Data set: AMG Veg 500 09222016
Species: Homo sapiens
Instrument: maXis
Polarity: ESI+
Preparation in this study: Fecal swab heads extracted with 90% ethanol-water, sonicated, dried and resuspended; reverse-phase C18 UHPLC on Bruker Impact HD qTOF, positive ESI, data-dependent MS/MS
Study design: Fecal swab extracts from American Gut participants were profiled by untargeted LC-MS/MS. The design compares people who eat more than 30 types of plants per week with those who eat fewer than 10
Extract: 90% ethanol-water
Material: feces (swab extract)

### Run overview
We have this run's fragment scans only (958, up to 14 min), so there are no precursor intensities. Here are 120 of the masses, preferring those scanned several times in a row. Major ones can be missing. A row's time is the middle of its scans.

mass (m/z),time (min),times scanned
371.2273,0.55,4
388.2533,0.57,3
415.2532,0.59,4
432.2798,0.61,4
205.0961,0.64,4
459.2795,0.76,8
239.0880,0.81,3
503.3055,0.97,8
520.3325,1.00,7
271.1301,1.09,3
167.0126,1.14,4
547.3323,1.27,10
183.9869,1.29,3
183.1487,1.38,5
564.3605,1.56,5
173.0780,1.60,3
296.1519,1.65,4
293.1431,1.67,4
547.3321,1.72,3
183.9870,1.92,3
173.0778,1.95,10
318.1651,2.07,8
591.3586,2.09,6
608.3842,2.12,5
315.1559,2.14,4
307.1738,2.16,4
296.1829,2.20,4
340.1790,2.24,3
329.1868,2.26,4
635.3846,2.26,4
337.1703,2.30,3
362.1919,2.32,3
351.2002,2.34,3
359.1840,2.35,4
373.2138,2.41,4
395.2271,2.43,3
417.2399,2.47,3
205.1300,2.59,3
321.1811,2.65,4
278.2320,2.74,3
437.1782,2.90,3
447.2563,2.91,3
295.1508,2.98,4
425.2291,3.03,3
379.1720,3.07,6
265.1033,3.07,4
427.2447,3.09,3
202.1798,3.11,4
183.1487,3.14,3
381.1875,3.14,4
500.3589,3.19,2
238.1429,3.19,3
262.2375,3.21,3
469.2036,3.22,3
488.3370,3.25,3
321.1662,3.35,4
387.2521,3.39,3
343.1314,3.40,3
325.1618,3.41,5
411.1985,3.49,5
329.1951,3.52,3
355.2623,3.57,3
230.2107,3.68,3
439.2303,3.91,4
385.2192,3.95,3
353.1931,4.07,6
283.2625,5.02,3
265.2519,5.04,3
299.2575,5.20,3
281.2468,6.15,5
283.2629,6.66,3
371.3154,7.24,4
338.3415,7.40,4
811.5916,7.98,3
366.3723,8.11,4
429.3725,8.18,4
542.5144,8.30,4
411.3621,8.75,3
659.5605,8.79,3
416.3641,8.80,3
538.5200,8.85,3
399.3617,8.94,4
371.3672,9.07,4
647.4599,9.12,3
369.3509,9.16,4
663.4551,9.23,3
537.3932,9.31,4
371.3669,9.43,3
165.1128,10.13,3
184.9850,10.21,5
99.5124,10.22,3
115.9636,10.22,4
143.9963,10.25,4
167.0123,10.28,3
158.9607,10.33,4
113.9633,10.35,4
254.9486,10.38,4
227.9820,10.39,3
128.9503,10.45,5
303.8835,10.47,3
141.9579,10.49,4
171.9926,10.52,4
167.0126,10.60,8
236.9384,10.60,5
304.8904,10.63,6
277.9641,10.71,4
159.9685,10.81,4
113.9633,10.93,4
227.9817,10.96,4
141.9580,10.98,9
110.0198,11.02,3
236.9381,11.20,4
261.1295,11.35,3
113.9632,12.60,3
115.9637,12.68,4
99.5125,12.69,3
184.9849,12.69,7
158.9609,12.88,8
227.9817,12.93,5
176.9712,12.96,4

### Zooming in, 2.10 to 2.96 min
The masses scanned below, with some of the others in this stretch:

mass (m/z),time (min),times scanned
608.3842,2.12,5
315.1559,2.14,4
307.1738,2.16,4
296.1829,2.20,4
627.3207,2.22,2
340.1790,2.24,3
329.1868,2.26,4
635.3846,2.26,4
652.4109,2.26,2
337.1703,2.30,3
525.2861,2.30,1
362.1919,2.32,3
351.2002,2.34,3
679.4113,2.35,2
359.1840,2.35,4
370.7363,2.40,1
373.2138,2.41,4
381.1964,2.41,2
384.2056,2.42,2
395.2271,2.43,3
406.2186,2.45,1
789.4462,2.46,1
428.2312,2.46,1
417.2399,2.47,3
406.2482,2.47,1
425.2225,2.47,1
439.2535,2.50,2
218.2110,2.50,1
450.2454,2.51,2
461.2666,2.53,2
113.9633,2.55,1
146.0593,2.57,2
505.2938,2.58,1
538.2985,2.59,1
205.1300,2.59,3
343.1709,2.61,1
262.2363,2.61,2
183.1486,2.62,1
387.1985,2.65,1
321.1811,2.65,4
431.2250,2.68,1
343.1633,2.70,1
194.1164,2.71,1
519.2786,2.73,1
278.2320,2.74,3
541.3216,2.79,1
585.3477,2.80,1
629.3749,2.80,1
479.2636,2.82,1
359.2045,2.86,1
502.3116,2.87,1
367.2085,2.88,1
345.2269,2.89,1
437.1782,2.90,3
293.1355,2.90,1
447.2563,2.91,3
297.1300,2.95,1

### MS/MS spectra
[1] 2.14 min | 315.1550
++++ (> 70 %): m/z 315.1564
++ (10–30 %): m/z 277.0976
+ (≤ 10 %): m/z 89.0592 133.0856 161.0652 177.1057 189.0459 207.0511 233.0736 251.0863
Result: Low-mass fragments fit 89.0592 C4H9O2+. Often a marker: 89.0592 (polyethylene glycol unit); isomers are possible. No formula scored well. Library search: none.

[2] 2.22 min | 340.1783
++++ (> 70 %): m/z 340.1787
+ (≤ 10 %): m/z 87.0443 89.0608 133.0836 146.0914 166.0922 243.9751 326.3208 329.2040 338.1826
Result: Low-mass fragments fit 146.0914 C5H12N3O2+, 87.0443 C4H7O2+. No formula scored well. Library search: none.

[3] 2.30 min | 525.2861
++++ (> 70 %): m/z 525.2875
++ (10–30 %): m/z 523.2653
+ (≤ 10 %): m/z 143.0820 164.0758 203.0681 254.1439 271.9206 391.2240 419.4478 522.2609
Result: Tentative composition C22H46NaO12+. Another ion of the same compound would help confirm this.

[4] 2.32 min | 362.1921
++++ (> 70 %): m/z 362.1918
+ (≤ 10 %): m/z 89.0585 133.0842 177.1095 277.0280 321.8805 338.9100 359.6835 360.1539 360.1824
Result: Low-mass fragments fit 89.0585 C4H9O2+. Often a marker: 89.0585 (polyethylene glycol unit); isomers are possible. No formula scored well. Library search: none.

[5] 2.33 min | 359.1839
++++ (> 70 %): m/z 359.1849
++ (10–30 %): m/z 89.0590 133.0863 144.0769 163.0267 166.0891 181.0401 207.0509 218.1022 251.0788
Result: Tentative composition C21H27O5+. A better scan would help confirm this.

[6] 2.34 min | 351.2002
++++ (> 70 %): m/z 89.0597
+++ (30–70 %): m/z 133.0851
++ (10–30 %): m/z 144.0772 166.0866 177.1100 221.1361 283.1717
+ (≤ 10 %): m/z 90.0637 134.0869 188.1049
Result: Tentative composition C16H31O8+. A better scan would help confirm this. Estimated probability 0.50.

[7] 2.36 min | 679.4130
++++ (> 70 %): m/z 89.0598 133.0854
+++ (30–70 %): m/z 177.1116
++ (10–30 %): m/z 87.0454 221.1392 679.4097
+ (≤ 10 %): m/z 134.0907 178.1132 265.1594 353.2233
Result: Peaks explained: 221.1392 C10H21O5+, 177.1116 C8H17O4+, 133.0854 C6H13O3+, 89.0598 C4H9O2+. Tentatively HO-PEG15-OH, OCCOCCOCCOCCOCCOCCOCCOCCOCCOCCOCCOCCOCCOCCOCCO (C30H62O16, [M+H]+). Estimated probability 0.68. Class: Organooxygen compounds.
Ranked candidates for C30H62O16 [M+H]+:
- HO-PEG15-OH, OCCOCCOCCOCCOCCOCCOCCOCCOCCOCCOCCOCCOCCOCCOCCO, p=0.68
- other, p=0.32

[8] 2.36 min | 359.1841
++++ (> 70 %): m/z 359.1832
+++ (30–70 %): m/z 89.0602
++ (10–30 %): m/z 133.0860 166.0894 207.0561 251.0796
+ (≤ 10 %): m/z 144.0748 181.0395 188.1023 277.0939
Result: Tentative composition C21H27O5+. A better scan would help confirm this.

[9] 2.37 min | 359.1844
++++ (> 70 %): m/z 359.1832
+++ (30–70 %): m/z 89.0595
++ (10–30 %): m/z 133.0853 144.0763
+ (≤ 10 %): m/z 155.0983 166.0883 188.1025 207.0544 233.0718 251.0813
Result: Low-mass fragments fit 144.0763 C5H10N3O2+, 89.0595 C4H9O2+. Often a marker: 89.0595 (polyethylene glycol unit); isomers are possible. No formula scored well. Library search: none.

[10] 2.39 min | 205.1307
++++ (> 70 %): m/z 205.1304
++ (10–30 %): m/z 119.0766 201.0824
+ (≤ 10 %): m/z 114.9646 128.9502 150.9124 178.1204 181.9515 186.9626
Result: Losses from the precursor: HCN to 178.1204. The ion is C10H18N2NaO+. Another ion of the same compound would help confirm this.

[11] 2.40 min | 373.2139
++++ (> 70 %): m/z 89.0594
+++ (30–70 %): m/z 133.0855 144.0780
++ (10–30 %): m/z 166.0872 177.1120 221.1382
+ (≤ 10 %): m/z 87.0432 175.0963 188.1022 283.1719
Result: Probably not a sample metabolite as such: magnesium adduct ion, MgC11H33N4O8+. Estimated probability 0.58.

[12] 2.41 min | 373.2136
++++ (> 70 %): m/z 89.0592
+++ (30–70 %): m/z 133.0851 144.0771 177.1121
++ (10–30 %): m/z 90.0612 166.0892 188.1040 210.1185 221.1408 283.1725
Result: Probably not a sample metabolite as such: magnesium adduct ion, MgC11H33N4O8+. Estimated probability 0.58.

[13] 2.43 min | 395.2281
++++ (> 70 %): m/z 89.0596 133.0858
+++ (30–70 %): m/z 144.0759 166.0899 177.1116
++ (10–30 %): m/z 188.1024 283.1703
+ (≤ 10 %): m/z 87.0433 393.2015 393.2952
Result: Tentative composition C18H35O9+. A better scan would help confirm this. Estimated probability 0.70.

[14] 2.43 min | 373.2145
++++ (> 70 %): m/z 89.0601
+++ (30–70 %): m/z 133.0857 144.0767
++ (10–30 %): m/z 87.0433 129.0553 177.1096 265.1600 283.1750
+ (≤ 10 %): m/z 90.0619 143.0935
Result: Low-mass fragments fit 89.0601 C4H9O2+, 87.0433 C4H7O2+. Often a marker: 89.0601 (polyethylene glycol unit); isomers are possible. No formula scored well. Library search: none.

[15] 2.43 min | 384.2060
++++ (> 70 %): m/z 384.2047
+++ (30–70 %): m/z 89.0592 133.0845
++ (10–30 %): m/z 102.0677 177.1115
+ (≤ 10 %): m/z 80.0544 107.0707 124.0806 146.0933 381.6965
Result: Low-mass fragments fit 107.0707 C4H11O3+, 89.0592 C4H9O2+. Often a marker: 89.0592 (polyethylene glycol unit); isomers are possible. No formula scored well. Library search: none.

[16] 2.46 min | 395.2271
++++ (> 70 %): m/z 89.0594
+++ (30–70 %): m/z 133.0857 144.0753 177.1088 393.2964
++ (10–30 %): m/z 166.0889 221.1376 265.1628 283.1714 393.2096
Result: Tentative composition C18H35O9+. A better scan would help confirm this. Estimated probability 0.71.

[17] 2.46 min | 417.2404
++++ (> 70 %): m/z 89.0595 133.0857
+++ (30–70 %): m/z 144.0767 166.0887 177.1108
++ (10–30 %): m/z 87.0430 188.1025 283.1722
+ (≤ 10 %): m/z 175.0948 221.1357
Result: Probably not a sample metabolite as such: magnesium adduct ion, MgC13H37N4O9+. Estimated probability 0.59.

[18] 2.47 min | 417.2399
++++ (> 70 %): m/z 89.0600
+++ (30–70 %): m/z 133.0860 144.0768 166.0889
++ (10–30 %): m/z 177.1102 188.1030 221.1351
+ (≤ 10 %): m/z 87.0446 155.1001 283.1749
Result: Low-mass fragments fit 133.0860 C6H13O3+, 89.0600 C4H9O2+, 87.0446 C4H7O2+. Often a marker: 133.0860 (polyethylene glycol unit), 89.0600 (polyethylene glycol unit); isomers are possible. No formula scored well. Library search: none.

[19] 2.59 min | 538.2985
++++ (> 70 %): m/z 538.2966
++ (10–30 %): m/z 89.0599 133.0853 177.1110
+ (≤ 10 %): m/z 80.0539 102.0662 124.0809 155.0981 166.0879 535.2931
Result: Low-mass fragments fit 89.0599 C4H9O2+. Often a marker: 89.0599 (polyethylene glycol unit); isomers are possible. No formula scored well. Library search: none.

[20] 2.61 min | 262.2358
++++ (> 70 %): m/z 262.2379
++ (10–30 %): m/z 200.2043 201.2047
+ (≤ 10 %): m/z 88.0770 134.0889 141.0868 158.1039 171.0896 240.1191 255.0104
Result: Tentative composition C14H32NO3+. A better scan would help confirm this.

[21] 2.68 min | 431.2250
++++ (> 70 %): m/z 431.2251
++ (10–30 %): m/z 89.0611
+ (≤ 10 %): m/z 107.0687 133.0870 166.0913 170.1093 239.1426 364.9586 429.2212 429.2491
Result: Tentative composition C19H36NaO9+. Another ion of the same compound would help confirm this.

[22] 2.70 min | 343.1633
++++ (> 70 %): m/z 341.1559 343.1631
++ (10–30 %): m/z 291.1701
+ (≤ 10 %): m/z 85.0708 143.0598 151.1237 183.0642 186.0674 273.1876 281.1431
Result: Tentative composition C17H24N2NaO4+. Another ion of the same compound would help confirm this.

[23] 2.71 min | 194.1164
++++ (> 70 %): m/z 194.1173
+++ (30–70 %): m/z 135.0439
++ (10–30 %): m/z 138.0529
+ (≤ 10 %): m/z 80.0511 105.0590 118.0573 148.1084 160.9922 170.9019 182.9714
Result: Losses from the precursor: C4H8 to 138.0529. Tentative composition C11H16NO2+. A better scan would help confirm this.

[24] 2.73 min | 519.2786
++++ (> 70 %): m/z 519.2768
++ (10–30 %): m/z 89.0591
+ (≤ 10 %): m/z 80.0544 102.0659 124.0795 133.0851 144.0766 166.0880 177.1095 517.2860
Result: Tentative composition C23H44NaO11+. Another ion of the same compound would help confirm this.

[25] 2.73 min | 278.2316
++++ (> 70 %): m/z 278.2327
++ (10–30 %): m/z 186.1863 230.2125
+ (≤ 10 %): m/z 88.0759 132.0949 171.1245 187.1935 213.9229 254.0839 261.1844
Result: Tentative composition C14H32NO4+. A better scan would help confirm this.

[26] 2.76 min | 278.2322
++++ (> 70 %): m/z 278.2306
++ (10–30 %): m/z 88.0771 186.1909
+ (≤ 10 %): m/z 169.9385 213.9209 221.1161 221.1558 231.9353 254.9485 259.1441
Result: The ion is C14H32NO4+. A better scan would help confirm this.

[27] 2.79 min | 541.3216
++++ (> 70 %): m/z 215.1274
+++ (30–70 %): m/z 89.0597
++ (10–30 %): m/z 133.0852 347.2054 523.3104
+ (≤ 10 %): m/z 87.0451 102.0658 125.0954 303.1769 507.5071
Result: Losses from the precursor: H2O to 523.3104. Assigned product ions: 523.3104 C25H47O11+, 215.1274 C11H19O4+, 133.0852 C6H13O3+, 89.0597 C4H9O2+. Tentative composition C25H49O12+. Estimated probability 0.71.
Ranked candidates for C25H48O12 [M+H]+:
- O=C(O)CCCCCCCC(=O)OCCOCCOCCOCCOCCOCCOCCOCCO (in silico), p=0.17
- other, p=0.83

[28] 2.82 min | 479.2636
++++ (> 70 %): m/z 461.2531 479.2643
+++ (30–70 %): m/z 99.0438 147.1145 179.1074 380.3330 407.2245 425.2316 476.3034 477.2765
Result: Losses from the precursor: H2O to 461.2531, 3 H2O to 425.2316. Fragment formulas: 461.2531 C26H37O7+, 425.2316 C26H33O5+, 99.0438 C5H7O2+. Tentative composition C26H39O8+.

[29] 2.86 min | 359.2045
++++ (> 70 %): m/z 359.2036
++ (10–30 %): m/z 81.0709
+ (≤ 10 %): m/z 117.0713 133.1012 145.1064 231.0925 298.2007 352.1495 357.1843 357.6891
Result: Low-mass fragments fit 133.1012 C10H13+. No formula scored well. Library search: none.

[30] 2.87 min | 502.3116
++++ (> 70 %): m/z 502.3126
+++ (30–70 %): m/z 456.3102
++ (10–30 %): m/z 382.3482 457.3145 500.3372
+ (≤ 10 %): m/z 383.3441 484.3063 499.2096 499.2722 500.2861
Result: No formula scored well. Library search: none.

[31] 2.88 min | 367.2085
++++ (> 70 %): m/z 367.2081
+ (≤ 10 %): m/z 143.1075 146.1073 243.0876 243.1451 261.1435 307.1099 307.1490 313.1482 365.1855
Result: The ion is C18H32NaO6+. Another ion of the same compound would help confirm this.

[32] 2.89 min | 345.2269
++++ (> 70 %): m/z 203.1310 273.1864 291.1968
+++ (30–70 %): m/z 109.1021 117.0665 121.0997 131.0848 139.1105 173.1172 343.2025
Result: Assigned ions: 139.1105 C9H15O+, 131.0848 C10H11+. Tentative composition C18H33O6+. Some main peaks are unassigned, so the spectrum may be mixed.

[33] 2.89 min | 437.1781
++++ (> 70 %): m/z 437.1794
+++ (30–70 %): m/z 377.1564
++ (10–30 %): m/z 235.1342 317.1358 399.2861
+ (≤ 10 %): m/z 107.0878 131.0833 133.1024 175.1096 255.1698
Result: Losses from the precursor: C2H4O2 to 377.1564. Tentative composition C20H30NaO9+. Estimated probability 0.80.

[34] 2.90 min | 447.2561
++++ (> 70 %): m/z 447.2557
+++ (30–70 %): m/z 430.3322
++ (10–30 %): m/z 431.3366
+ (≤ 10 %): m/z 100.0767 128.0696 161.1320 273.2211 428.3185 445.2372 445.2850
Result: Tentative composition C20H40NaO9+. Another ion of the same compound would help confirm this.

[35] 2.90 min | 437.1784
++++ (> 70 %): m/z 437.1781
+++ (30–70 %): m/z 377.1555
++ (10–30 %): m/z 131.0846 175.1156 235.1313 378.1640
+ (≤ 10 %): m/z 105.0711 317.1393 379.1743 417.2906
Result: Losses from the precursor: C2H4O2 to 377.1555. Peaks explained: 379.1743 C20H27O7+, 377.1555 C18H26NaO7+, 317.1393 C18H21O5+, 131.0846 C10H11+. Tentative composition C20H30NaO9+. Estimated probability 0.80.

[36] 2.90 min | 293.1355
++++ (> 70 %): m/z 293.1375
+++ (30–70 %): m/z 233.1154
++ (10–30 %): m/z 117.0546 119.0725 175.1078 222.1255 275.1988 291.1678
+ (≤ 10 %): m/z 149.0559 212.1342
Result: Low-mass fragments fit 117.0546 C5H9O3+. No formula scored well. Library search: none.

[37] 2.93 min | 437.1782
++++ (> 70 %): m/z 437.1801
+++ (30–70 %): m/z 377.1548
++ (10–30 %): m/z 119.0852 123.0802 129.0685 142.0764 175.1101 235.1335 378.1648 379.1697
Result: Losses from the precursor: C2H4O2 to 377.1548. Assigned ions: 379.1697 C18H28NaO7+, 377.1548 C18H26NaO7+, 235.1335 C14H19O3+, 123.0802 C8H11O+, 119.0852 C9H11+. Tentative composition C20H30NaO9+. Estimated probability 0.80.

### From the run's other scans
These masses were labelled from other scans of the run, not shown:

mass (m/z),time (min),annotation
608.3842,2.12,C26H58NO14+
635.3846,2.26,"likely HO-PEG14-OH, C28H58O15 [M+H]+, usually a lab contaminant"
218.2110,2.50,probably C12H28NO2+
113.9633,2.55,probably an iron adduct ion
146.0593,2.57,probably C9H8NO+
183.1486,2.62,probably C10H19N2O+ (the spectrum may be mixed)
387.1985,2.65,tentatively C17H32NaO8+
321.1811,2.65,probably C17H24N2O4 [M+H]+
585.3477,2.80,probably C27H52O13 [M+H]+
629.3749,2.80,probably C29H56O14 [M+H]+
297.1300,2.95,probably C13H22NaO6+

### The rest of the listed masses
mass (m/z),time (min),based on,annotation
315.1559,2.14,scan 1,not assigned
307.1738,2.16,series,"probably an ethoxylated polymer, one of a series with steps of C2H4O"
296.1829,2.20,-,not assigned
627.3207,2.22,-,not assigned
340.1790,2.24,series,"probably an ethoxylated polymer, one of a series with steps of C2H4O"
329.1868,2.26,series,"probably an ethoxylated polymer, one of a series with steps of C2H4O"
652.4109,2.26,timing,"probably [M+NH4]+ of the molecule that gives 635.3846 (likely HO-PEG14-OH), usually a lab contaminant"
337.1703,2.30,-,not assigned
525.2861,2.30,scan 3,tentatively C22H46NaO12+
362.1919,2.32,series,"probably an ethoxylated polymer, one of a series with steps of C2H4O"
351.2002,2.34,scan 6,"tentatively C16H31O8+, in a PEG-type series, so probably a contaminant"
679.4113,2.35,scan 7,"tentatively HO-PEG15-OH, C30H62O16 [M+H]+, usually a lab contaminant"
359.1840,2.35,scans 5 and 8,tentatively C21H27O5+
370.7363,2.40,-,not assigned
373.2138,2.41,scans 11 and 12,"probably a magnesium adduct ion, in a PEG-type series, so probably a contaminant"
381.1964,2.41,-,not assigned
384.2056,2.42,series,"probably an ethoxylated polymer, one of a series with steps of C2H4O"
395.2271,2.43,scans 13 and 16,"tentatively C18H35O9+, in a PEG-type series, so probably a contaminant"
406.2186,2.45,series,"probably an ethoxylated polymer, one of a series with steps of C2H4O"
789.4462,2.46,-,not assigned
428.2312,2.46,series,"probably an ethoxylated polymer, one of a series with steps of C2H4O"
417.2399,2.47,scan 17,"probably a magnesium adduct ion, in a PEG-type series, so probably a contaminant"
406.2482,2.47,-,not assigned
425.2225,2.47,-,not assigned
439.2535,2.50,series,"probably an ethoxylated polymer, one of a series with steps of C2H4O"
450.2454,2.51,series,"probably an ethoxylated polymer, one of a series with steps of C2H4O"
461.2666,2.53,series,"probably an ethoxylated polymer, one of a series with steps of C2H4O"
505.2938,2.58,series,"probably an ethoxylated polymer, one of a series with steps of C2H4O"
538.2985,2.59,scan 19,not assigned
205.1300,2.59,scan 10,probably C10H18N2NaO+
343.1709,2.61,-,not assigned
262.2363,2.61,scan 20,tentatively C14H32NO3+
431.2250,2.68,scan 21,tentatively C19H36NaO9+
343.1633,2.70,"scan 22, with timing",probably [M+Na]+ of the molecule that gives 321.1811 (C17H24N2O4)
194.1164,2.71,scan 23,tentatively C11H16NO2+
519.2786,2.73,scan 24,tentatively C23H44NaO11+
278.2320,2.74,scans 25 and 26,tentatively C14H32NO4+
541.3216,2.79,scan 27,tentatively C25H49O12+
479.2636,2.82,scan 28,tentatively C26H39O8+
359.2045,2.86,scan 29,not assigned
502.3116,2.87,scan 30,not assigned
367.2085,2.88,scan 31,probably C18H32NaO6+
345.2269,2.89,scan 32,tentatively C18H33O6+ (the spectrum may be mixed)
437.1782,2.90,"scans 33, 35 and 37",tentatively C20H30NaO9+
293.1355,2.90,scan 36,not assigned
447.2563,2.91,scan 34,tentatively C20H40NaO9+

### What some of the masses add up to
- At 2.26 min, 2 masses probably come from one molecule, likely HO-PEG14-OH (C28H58O15), usually a lab contaminant: 635.3846 [M+H]+ and 652.4109 [M+NH4]+.
- At 2.65 min, 2 masses probably come from one molecule, C17H24N2O4: 321.1811 [M+H]+ and 343.1633 [M+Na]+.